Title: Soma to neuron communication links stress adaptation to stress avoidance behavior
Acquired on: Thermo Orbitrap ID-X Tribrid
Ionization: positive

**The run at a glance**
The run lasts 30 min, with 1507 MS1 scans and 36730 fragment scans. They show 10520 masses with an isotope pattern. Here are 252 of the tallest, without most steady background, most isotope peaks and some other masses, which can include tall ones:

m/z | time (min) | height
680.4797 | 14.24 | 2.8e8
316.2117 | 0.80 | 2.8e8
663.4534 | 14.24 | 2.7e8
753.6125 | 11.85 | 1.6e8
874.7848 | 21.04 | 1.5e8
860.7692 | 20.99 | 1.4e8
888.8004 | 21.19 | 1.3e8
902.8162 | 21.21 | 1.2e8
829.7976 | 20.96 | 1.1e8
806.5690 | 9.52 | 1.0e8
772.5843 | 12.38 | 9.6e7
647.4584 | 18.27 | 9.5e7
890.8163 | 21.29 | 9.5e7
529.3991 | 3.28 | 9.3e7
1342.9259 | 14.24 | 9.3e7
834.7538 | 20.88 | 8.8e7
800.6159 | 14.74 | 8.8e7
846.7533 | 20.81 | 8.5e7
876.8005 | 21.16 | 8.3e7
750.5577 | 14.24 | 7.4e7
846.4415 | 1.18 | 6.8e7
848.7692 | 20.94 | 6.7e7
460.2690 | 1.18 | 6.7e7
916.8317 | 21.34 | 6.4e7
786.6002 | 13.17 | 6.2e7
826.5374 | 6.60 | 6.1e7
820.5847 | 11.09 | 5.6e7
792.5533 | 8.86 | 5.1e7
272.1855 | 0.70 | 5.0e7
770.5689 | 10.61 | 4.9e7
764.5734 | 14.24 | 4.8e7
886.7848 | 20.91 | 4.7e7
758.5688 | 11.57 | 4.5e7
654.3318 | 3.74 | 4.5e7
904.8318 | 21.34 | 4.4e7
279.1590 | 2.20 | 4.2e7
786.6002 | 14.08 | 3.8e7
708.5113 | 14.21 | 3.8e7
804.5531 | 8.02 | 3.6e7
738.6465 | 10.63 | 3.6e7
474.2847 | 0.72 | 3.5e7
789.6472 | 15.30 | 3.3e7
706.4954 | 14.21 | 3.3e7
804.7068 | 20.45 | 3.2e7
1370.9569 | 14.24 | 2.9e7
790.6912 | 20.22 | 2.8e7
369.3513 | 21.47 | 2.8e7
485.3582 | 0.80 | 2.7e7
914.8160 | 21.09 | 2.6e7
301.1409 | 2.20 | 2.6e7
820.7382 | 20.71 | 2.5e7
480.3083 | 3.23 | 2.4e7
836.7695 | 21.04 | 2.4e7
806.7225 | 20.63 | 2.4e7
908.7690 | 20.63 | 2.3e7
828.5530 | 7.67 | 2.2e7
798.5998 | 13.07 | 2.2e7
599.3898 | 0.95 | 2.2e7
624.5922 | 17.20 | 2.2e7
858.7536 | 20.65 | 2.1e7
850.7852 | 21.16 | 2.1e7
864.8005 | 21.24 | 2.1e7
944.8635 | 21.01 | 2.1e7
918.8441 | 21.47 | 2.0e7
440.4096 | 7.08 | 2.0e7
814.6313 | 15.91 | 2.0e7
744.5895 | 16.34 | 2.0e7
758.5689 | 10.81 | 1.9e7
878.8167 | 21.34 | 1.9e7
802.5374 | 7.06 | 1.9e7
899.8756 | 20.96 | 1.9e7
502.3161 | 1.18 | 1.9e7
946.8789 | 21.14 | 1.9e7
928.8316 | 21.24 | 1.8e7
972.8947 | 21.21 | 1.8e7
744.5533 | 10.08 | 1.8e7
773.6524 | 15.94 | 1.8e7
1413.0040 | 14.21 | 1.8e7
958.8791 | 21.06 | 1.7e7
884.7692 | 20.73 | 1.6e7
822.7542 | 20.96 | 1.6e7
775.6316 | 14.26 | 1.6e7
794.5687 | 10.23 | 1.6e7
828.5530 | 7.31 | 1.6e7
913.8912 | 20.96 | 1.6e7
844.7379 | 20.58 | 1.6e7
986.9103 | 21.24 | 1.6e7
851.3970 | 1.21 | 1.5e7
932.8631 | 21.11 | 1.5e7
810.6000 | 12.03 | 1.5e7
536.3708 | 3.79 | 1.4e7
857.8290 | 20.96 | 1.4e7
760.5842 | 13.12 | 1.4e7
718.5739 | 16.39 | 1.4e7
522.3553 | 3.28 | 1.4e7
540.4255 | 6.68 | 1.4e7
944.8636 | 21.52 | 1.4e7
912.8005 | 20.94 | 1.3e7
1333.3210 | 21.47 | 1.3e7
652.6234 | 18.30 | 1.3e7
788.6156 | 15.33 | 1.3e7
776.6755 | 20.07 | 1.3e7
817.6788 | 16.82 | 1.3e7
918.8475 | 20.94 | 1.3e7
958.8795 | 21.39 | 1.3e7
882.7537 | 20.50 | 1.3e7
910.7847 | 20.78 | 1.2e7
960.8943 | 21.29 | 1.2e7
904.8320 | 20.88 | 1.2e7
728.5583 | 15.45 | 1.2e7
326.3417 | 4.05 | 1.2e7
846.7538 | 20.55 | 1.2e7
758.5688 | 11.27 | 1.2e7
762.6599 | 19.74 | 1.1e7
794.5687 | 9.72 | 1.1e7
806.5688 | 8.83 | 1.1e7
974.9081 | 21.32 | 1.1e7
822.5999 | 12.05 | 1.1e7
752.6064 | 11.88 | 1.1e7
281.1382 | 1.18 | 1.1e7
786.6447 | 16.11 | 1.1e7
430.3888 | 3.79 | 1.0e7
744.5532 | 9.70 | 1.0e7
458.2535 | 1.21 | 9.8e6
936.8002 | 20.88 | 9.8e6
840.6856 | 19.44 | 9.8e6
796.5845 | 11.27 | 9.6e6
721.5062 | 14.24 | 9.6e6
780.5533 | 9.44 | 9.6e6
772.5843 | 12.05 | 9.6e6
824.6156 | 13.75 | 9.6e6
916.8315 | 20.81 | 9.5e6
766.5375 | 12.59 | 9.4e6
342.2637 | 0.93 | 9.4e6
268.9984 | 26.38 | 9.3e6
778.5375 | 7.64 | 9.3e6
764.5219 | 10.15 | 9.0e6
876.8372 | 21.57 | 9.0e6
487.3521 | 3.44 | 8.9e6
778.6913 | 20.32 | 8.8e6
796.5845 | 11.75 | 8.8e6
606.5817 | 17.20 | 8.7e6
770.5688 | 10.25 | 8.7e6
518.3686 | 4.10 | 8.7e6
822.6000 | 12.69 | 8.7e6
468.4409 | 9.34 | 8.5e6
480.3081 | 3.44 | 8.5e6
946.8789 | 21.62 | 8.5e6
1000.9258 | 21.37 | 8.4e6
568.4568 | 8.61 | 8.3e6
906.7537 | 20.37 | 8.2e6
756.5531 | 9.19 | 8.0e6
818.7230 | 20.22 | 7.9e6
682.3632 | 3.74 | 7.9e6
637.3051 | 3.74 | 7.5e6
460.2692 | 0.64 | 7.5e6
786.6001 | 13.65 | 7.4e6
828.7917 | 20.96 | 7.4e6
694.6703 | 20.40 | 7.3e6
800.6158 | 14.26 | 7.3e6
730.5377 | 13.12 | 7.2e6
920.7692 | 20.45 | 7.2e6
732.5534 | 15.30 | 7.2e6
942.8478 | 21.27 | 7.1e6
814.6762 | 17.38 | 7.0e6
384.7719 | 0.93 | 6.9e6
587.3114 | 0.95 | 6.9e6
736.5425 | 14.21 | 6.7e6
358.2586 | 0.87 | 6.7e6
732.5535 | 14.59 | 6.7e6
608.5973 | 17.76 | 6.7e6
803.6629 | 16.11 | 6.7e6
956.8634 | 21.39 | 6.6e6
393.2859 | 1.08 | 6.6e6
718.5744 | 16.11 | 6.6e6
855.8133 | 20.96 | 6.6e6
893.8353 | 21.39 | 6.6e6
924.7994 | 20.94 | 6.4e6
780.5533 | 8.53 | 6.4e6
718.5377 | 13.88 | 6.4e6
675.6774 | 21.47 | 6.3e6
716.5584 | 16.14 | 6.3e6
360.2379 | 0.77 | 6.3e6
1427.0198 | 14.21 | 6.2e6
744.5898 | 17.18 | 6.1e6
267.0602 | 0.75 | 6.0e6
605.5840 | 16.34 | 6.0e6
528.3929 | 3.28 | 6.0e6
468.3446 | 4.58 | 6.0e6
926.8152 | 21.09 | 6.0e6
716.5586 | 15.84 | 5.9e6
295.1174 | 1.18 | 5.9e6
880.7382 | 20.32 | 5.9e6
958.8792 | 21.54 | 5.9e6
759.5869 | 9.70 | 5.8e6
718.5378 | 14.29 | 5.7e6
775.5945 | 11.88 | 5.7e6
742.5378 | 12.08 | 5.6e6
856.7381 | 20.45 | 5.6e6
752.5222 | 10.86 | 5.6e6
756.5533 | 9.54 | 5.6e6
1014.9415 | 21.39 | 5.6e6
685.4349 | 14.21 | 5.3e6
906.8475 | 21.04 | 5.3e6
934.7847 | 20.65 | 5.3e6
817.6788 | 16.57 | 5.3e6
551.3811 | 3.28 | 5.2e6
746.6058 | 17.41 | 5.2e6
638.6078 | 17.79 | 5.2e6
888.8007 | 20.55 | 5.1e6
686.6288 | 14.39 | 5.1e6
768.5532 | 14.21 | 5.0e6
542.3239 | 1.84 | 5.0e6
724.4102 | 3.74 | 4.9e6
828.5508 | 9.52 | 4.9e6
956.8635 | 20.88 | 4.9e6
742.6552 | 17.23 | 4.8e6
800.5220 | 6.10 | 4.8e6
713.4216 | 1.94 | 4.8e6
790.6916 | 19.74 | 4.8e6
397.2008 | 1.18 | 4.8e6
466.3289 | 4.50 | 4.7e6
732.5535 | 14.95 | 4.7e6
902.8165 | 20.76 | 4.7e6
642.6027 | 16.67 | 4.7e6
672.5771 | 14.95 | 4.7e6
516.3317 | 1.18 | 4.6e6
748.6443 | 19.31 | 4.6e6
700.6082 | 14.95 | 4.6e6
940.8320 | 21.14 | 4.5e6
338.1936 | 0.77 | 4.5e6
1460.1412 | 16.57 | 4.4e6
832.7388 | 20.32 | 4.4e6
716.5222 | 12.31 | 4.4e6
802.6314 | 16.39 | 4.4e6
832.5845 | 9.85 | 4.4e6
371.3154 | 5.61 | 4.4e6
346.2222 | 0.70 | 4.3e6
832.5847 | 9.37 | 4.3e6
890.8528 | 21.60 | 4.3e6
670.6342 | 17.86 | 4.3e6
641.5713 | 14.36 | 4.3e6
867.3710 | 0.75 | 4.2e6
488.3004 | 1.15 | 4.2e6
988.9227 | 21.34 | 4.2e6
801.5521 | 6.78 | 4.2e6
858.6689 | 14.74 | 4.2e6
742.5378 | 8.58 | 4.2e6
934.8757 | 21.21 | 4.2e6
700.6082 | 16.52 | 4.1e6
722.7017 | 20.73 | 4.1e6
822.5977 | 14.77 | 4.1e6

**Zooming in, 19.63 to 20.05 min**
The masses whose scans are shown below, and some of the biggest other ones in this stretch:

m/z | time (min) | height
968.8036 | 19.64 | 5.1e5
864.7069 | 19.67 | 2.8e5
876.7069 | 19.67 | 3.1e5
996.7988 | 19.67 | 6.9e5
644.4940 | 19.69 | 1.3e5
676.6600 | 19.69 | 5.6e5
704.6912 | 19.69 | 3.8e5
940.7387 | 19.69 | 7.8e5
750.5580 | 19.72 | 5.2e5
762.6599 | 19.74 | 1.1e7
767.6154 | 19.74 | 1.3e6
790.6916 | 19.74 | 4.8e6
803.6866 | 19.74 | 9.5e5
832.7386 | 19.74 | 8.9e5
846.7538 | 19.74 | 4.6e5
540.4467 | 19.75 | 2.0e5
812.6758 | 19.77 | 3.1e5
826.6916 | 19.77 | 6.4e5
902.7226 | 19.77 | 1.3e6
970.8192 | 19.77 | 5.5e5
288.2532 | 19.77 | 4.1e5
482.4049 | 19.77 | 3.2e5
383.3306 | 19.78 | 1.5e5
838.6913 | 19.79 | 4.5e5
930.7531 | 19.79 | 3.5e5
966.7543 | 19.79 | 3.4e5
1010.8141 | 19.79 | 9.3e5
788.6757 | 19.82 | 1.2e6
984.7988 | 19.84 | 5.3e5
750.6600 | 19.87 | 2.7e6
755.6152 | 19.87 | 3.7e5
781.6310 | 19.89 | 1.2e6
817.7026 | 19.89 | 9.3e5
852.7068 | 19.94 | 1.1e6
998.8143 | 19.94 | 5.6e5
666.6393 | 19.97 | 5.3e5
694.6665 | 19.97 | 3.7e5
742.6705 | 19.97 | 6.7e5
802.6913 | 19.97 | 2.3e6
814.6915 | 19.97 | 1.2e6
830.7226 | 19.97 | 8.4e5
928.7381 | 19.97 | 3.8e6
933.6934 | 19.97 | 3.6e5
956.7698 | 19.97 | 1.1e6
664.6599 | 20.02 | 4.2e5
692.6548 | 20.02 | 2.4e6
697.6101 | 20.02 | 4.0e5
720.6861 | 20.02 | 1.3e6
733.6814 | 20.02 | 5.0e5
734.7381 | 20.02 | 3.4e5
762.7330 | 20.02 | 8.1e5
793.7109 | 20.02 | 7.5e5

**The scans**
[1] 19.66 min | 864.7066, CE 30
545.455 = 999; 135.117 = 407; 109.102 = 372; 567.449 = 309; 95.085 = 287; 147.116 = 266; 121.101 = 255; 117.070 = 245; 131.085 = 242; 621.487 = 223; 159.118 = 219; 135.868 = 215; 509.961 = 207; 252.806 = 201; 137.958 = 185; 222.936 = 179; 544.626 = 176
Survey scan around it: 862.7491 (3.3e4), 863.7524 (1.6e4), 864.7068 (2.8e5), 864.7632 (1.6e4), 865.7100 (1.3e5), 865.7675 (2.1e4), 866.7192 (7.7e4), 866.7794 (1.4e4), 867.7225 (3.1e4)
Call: The ion is C55H94NO6+. Class: Glycerolipids.
Peaks:
- m/z 621.487 C41H65O4+
- m/z 567.449 C33H61NO6+•
- m/z 545.455 C35H61O4+
- m/z 147.116 C11H15+
- m/z 135.117 C10H15+
- m/z 131.085 C10H11+
- m/z 121.101 C9H13+
- m/z 117.070 C9H9+
- m/z 109.102 C8H13+
- m/z 95.085 C7H11+

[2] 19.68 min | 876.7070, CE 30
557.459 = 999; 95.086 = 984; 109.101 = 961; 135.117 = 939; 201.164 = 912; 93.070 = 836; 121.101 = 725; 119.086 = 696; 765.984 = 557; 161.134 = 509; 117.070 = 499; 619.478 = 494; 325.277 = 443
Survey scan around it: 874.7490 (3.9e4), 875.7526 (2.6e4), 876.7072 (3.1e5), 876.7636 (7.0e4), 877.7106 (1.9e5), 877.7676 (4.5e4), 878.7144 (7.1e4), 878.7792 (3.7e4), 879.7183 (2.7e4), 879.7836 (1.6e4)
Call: The ion is C56H94NO6+. Class: Glycerolipids.
Peaks:
- m/z 619.478 C37H65NO6+•
- m/z 557.459 C39H59NO+•
- m/z 201.164 C15H21+
- m/z 135.117 C10H15+
- m/z 121.101 C9H13+
- m/z 119.086 C9H11+
- m/z 117.070 C9H9+
- m/z 109.101 C8H13+
- m/z 95.086 C7H11+
- m/z 93.070 C7H9+

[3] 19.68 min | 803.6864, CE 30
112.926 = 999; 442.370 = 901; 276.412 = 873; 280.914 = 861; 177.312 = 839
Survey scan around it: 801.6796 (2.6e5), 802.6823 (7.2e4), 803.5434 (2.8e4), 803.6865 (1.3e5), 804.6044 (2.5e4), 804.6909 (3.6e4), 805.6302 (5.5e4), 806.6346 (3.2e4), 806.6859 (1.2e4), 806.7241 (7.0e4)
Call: The ion is C49H91N2O6+. Another ion of the same compound would help confirm this. Much of the strong signal is not assigned to this ion.

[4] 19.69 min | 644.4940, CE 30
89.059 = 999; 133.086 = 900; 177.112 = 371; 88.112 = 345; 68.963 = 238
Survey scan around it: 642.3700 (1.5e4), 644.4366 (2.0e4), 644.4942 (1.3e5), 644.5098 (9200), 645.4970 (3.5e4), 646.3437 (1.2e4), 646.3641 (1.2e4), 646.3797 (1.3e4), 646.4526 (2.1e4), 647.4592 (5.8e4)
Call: The ion is C32H70NO11+. Class: Organooxygen compounds.
Peaks:
- m/z 177.112 C8H17O4+
- m/z 133.086 C6H13O3+
- m/z 89.059 C4H9O2+

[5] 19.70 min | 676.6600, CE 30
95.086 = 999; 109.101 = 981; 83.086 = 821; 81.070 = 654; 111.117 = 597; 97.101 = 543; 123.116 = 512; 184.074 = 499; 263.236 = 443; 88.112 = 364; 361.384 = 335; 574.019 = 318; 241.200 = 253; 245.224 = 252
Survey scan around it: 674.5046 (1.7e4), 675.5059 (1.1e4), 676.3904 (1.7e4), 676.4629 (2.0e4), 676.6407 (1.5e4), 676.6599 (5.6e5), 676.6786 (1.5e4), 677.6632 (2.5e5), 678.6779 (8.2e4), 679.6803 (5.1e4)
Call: Formula only (level 4): ion C44H86NO3+; adduct uncertain.
Peaks:
- m/z 263.236 C18H31O+
- m/z 123.116 C9H15+
- m/z 111.117 C8H15+
- m/z 109.101 C8H13+
- m/z 97.101 C7H13+
- m/z 95.086 C7H11+
- m/z 83.086 C6H11+
- m/z 81.070 C6H9+

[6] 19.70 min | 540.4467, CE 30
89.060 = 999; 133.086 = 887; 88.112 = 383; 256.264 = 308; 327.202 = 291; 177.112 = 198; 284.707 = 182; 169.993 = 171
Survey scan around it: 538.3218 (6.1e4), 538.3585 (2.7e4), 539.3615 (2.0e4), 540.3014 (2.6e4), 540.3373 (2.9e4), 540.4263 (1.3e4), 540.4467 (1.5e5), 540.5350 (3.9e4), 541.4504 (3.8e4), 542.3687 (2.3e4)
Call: The ion is C28H62NO8+. Class: Organooxygen compounds.
Peaks:
- m/z 327.202 C14H31O8+
- m/z 256.264 C16H34NO+

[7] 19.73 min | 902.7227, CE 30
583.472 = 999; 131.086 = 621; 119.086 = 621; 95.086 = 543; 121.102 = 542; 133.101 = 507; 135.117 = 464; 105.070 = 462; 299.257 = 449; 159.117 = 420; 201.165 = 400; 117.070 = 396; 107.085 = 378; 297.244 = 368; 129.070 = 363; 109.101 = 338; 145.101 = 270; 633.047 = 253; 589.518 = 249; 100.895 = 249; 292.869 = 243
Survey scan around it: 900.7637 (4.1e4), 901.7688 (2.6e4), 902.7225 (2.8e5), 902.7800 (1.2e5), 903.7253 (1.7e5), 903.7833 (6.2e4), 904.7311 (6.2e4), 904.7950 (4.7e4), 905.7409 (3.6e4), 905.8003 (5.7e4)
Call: The ion is C58H96NO6+. Class: Glycerolipids.
Peaks:
- m/z 589.518 C38H69O4+
- m/z 583.472 C38H63O4+
- m/z 299.257 C18H35O3+
- m/z 297.244 C21H31N+•
- m/z 159.117 C12H15+
- m/z 145.101 C11H13+
- m/z 135.117 C10H15+
- m/z 133.101 C10H13+
- m/z 131.086 C10H11+
- m/z 129.070 C10H9+
- m/z 121.102 C9H13+
- m/z 119.086 C9H11+
- m/z 117.070 C9H9+
- m/z 109.101 C8H13+
- m/z 107.085 C8H11+
- m/z 105.070 C8H9+
- m/z 95.086 C7H11+

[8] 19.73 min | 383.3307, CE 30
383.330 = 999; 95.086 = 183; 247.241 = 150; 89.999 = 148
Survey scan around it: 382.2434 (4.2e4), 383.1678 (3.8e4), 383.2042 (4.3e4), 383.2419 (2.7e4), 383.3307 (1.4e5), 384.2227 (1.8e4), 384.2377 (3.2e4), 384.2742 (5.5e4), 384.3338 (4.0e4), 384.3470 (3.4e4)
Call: The ion is C27H43O+.
Ranked candidates for C27H42O [M+H]+:
- Cholest-4,6-Dien-3-One, CC(C)CCCC(C)C1CCC2C3C=CC4=CC(=O)CCC4(C)C3CCC12C: 0.09
- 3,5-cholestadien-7-one, CC(C)CCCC(C)C1CCC2C3C(=O)C=C4C=CCCC4(C)C3CCC12C: 0.07
- zymosterone, CC(C)=CCCC(C)C1CCC2C3=C(CCC21C)C1(C)CCC(=O)CC1CC3: 0.04
- CC(C)CCCC(C)C1CCC2C3C(C=O)=C4C=CCCC4(C)C3CCC12C: 0.04
- other: 0.76
Peaks:
- m/z 383.330 C27H43O+ precursor
- m/z 247.241 C18H31+
- m/z 95.086 C7H11+

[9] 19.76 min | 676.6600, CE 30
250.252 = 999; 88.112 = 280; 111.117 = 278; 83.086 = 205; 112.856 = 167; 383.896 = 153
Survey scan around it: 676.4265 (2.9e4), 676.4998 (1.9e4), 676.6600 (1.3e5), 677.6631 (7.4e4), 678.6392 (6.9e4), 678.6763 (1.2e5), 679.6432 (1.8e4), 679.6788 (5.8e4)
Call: Likely formula C44H85NO3 ([M+H]+, ion C44H86NO3+). Class: Sphingolipids.
Peaks:
- m/z 250.252 C17H32N+
- m/z 111.117 C8H15+
- m/z 88.112 C5H14N+
- m/z 83.086 C6H11+

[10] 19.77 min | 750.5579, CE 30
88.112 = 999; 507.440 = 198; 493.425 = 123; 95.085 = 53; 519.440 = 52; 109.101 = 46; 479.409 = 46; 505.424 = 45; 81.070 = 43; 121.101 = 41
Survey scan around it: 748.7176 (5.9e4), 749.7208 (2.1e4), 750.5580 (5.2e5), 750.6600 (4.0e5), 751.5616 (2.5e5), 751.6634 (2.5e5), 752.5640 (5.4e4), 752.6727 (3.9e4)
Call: By mass alone: 95.085 C7H11+, 88.112 C5H14N+. Formula candidates: C47H77NO4P+ 0.26. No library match.

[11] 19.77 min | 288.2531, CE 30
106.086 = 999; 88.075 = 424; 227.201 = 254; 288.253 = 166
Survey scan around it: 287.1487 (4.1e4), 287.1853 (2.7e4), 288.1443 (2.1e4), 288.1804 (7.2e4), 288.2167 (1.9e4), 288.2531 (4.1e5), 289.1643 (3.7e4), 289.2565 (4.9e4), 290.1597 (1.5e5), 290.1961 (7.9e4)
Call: Lauryl diethanolamide, CCCCCCCCCCCC(=O)N(CCO)CCO or a close isomer (C16H33NO3, [M+H]+). Class: Fatty Acyls.
Ranked candidates for C16H33NO3 [M+H]+:
- Lauryl diethanolamide, CCCCCCCCCCCC(=O)N(CCO)CCO: 0.16
- other: 0.84
Peaks:
- m/z 288.253 C16H34NO3+ precursor
- m/z 106.086 C4H12NO2+
- m/z 88.075 C4H10NO+

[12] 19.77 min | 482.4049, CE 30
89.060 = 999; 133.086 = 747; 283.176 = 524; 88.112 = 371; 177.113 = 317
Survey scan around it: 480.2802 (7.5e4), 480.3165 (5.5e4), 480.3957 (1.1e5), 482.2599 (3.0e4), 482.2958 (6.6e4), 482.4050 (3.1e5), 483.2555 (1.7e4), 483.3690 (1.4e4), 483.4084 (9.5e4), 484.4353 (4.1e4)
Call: The ion is C25H56NO7+. Class: Organooxygen compounds.

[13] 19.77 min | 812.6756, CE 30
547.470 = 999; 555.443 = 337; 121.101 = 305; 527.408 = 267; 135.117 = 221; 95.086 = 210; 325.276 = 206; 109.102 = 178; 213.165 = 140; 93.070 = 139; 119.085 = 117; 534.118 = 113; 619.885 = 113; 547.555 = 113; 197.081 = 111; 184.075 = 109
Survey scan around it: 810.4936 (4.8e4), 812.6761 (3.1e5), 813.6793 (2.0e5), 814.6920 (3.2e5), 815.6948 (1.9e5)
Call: The ion is C51H90NO6+. Class: Glycerolipids.
Peaks:
- m/z 547.470 C35H63O4+
- m/z 527.408 C34H55O4+
- m/z 325.276 C23H35N+•
- m/z 197.081 C10H13O4+
- m/z 184.075 C12H10NO+
- m/z 135.117 C10H15+
- m/z 121.101 C9H13+
- m/z 119.085 C9H11+
- m/z 109.102 C8H13+
- m/z 95.086 C7H11+
- m/z 93.070 C7H9+

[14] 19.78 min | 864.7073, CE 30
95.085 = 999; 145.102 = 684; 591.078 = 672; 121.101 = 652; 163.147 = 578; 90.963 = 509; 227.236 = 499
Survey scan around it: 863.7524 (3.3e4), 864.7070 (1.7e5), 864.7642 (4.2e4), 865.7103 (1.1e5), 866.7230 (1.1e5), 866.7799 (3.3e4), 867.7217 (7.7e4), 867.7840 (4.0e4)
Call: Ion formula probably C55H94NO6+.
Peaks:
- m/z 227.236 C15H31O+
- m/z 163.147 C12H19+
- m/z 121.101 C9H13+
- m/z 95.085 C7H11+

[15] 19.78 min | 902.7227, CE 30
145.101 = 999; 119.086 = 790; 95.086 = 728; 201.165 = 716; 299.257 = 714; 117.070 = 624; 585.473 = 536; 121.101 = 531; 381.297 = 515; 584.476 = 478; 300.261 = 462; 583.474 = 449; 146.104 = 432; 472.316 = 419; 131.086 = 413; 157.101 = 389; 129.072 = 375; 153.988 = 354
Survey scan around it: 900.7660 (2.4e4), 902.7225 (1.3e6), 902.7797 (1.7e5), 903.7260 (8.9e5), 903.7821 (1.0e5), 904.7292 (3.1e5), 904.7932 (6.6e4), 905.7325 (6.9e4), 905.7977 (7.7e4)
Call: The ion is C58H96NO6+. Class: Glycerolipids.
Peaks:
- m/z 585.473 C37H63NO4+•
- m/z 583.474 C41H61NO+•
- m/z 299.257 C18H35O3+
- m/z 157.101 C12H13+
- m/z 145.101 C11H13+
- m/z 121.101 C9H13+
- m/z 119.086 C9H11+
- m/z 117.070 C9H9+
- m/z 95.086 C7H11+

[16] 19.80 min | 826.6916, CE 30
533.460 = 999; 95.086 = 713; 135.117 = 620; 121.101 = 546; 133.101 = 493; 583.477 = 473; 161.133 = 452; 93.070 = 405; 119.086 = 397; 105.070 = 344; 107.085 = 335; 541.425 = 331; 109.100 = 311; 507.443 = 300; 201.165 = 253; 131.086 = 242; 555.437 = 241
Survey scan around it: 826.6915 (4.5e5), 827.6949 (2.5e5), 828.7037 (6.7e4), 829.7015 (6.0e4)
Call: The ion is C52H92NO6+. Class: Glycerolipids.
Peaks:
- m/z 541.425 C35H57O4+
- m/z 533.460 C37H59NO+•
- m/z 507.443 C35H57NO+•
- m/z 161.133 C12H17+
- m/z 135.117 C10H15+
- m/z 133.101 C10H13+
- m/z 131.086 C10H11+
- m/z 121.101 C9H13+
- m/z 119.086 C9H11+
- m/z 109.100 C8H13+
- m/z 107.085 C8H11+
- m/z 105.070 C8H9+
- m/z 95.086 C7H11+
- m/z 93.070 C7H9+

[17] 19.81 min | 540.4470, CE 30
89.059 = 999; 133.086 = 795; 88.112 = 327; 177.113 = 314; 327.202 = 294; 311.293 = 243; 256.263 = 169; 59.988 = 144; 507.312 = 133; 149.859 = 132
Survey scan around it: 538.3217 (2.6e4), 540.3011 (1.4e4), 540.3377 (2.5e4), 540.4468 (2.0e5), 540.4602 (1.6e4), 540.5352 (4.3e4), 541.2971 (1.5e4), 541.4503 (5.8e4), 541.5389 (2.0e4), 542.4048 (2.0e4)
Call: The ion is C28H62NO8+. Class: Organooxygen compounds.
Peaks:
- m/z 327.202 C14H31O8+
- m/z 256.263 C16H34NO+

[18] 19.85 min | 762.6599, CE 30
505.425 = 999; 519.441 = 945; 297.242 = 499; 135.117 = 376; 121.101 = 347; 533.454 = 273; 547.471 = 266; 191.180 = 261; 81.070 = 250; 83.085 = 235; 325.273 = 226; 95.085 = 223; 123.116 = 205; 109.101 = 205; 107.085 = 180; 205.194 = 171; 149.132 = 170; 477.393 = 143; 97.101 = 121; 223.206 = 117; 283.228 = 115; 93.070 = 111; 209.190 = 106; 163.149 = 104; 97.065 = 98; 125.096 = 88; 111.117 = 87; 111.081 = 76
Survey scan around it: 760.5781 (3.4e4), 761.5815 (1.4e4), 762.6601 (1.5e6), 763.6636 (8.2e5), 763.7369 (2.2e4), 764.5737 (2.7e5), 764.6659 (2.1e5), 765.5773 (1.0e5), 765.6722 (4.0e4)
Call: [M+NH4]+ of TG 44:3, C47H84O6 (rule-based lipid annotation).
Peaks:
- m/z 547.471 C35H63O4+
- m/z 533.454 C34H61O4+
- m/z 519.441 C33H59O4+
- m/z 505.425 C32H57O4+
- m/z 477.393 C30H53O4+
- m/z 325.273 C20H37O3+
- m/z 297.242 C18H33O3+
- m/z 223.206 C15H27O+
- m/z 209.190 C14H25O+
- m/z 205.194 C15H25+
- m/z 191.180 C14H23+
- m/z 163.149 C12H19+
- m/z 149.132 C11H17+
- m/z 135.117 C10H15+
- m/z 125.096 C8H13O+
- m/z 123.116 C9H15+
- m/z 121.101 C9H13+
- m/z 111.117 C8H15+
- m/z 111.081 C7H11O+
- m/z 109.101 C8H13+
- m/z 107.085 C8H11+
- m/z 97.101 C7H13+
- m/z 97.065 C6H9O+
- m/z 95.085 C7H11+
- m/z 93.070 C7H9+
- m/z 83.085 C6H11+
- m/z 81.070 C6H9+

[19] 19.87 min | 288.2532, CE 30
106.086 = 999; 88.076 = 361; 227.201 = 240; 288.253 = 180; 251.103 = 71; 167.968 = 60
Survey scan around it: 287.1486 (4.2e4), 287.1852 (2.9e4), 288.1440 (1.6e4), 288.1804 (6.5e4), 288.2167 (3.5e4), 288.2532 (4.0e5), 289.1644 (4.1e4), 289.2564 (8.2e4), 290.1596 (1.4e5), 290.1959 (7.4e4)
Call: Lauryl diethanolamide, CCCCCCCCCCCC(=O)N(CCO)CCO or a close isomer (C16H33NO3, [M+H]+). Class: Fatty Acyls.
Ranked candidates for C16H33NO3 [M+H]+:
- Lauryl diethanolamide, CCCCCCCCCCCC(=O)N(CCO)CCO: 0.16
- other: 0.84
Peaks:
- m/z 288.253 C16H34NO3+ precursor
- m/z 227.201 C14H27O2+
- m/z 106.086 C4H12NO2+
- m/z 88.076 C4H10NO+

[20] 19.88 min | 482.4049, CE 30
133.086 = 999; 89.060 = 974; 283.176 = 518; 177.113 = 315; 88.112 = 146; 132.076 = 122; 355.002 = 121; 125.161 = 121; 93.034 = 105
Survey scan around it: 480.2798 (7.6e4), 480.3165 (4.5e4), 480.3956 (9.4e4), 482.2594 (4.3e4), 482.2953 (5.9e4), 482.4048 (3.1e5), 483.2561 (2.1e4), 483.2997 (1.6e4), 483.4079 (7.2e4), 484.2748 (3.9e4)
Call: Likely formula C25H52O7 ([M+NH4]+, ion C25H56NO7+). Class: Organooxygen compounds.
Ranked candidates for C25H52O7 [M+NH4]+:
- CCCCCCCCCCCCCOCCOCCOCCOCCOCCOCCO: 0.28
- CCCCCCCCCCCC(C)OCCOCCOCCOCCOCCOCCO (in silico): 0.06
- other: 0.66

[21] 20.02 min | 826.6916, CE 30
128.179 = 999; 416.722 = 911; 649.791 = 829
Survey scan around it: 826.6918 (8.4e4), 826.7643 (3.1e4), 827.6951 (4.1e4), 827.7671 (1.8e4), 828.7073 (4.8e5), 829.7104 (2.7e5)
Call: Ion formula probably C52H92NO6+. This scan alone may not settle the call. Much of the strong signal is not assigned to this ion.

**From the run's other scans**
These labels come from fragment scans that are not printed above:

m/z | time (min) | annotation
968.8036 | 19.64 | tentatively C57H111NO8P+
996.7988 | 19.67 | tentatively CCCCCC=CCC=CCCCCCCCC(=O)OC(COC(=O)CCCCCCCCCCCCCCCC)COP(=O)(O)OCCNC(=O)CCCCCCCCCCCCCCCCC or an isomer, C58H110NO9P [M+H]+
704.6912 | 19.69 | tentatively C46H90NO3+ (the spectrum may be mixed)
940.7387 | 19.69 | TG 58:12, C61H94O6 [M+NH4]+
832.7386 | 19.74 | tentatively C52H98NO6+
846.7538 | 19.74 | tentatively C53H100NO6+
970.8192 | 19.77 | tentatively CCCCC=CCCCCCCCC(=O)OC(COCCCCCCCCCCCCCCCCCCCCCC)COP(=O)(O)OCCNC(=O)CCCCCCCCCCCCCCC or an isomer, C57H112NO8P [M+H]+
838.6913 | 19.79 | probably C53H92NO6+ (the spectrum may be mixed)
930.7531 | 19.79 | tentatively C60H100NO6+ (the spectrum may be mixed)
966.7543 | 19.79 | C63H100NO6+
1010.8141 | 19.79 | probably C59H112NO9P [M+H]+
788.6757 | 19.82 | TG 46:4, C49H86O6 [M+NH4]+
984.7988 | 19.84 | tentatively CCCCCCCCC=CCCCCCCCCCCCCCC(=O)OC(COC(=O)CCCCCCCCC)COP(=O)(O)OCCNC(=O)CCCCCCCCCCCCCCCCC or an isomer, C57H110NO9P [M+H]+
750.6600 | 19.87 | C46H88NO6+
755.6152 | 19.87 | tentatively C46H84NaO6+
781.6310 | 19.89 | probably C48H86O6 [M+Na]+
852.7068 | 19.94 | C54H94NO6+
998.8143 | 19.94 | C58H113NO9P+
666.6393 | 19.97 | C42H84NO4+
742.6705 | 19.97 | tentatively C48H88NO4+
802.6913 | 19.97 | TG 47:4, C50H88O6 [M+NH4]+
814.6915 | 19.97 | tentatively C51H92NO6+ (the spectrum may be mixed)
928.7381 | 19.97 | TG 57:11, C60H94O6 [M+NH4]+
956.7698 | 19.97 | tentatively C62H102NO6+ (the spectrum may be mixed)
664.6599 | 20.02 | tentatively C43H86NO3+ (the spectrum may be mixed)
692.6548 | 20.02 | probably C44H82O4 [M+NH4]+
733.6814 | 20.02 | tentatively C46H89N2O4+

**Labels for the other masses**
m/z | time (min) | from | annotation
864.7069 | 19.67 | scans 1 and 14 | C55H94NO6+
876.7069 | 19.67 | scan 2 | C56H94NO6+
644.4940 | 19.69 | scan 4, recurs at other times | C32H70NO11+ (perhaps background, or a peak's tail)
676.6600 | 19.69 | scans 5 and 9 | probably C44H85NO3 [M+H]+
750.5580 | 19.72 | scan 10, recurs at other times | not assigned (perhaps background, or a peak's tail)
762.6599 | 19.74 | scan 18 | TG 44:3, C47H84O6 [M+NH4]+
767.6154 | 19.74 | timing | probably [M+Na]+ of the molecule that gives 762.6599 (TG 44:3)
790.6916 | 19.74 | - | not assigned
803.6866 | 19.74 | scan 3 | probably C49H91N2O6+ (the spectrum may be mixed)
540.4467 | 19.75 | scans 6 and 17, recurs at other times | C28H62NO8+ (perhaps background, or a peak's tail)
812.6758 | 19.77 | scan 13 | C51H90NO6+
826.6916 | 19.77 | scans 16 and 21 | C52H92NO6+
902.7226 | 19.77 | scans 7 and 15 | C58H96NO6+
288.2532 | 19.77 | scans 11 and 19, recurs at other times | Lauryl diethanolamide or an isomer, C16H33NO3 [M+H]+, usually a lab contaminant (perhaps background, or a peak's tail)
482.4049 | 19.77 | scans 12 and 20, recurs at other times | probably C25H52O7 [M+NH4]+ (perhaps background, or a peak's tail)
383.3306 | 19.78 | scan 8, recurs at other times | C27H43O+ (perhaps background, or a peak's tail)
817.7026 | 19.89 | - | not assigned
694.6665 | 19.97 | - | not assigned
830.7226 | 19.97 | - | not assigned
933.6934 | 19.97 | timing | probably [M+Na]+ of the molecule that gives 928.7381 (TG 57:11)
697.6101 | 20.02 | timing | probably [M+Na]+ of the molecule that gives 692.6548 (C44H82O4)
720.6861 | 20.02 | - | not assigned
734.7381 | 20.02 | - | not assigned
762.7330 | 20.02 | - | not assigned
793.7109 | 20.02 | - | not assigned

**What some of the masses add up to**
- At 19.74 min, 2 masses probably come from one molecule, TG 44:3 (C47H84O6): 762.6599 [M+NH4]+ and 767.6154 [M+Na]+.
- At 19.97 min, 2 masses probably come from one molecule, TG 57:11 (C60H94O6): 928.7381 [M+NH4]+ and 933.6934 [M+Na]+.
- At 20.02 min, 2 masses probably come from one molecule, C44H82O4: 692.6548 [M+NH4]+ and 697.6101 [M+Na]+.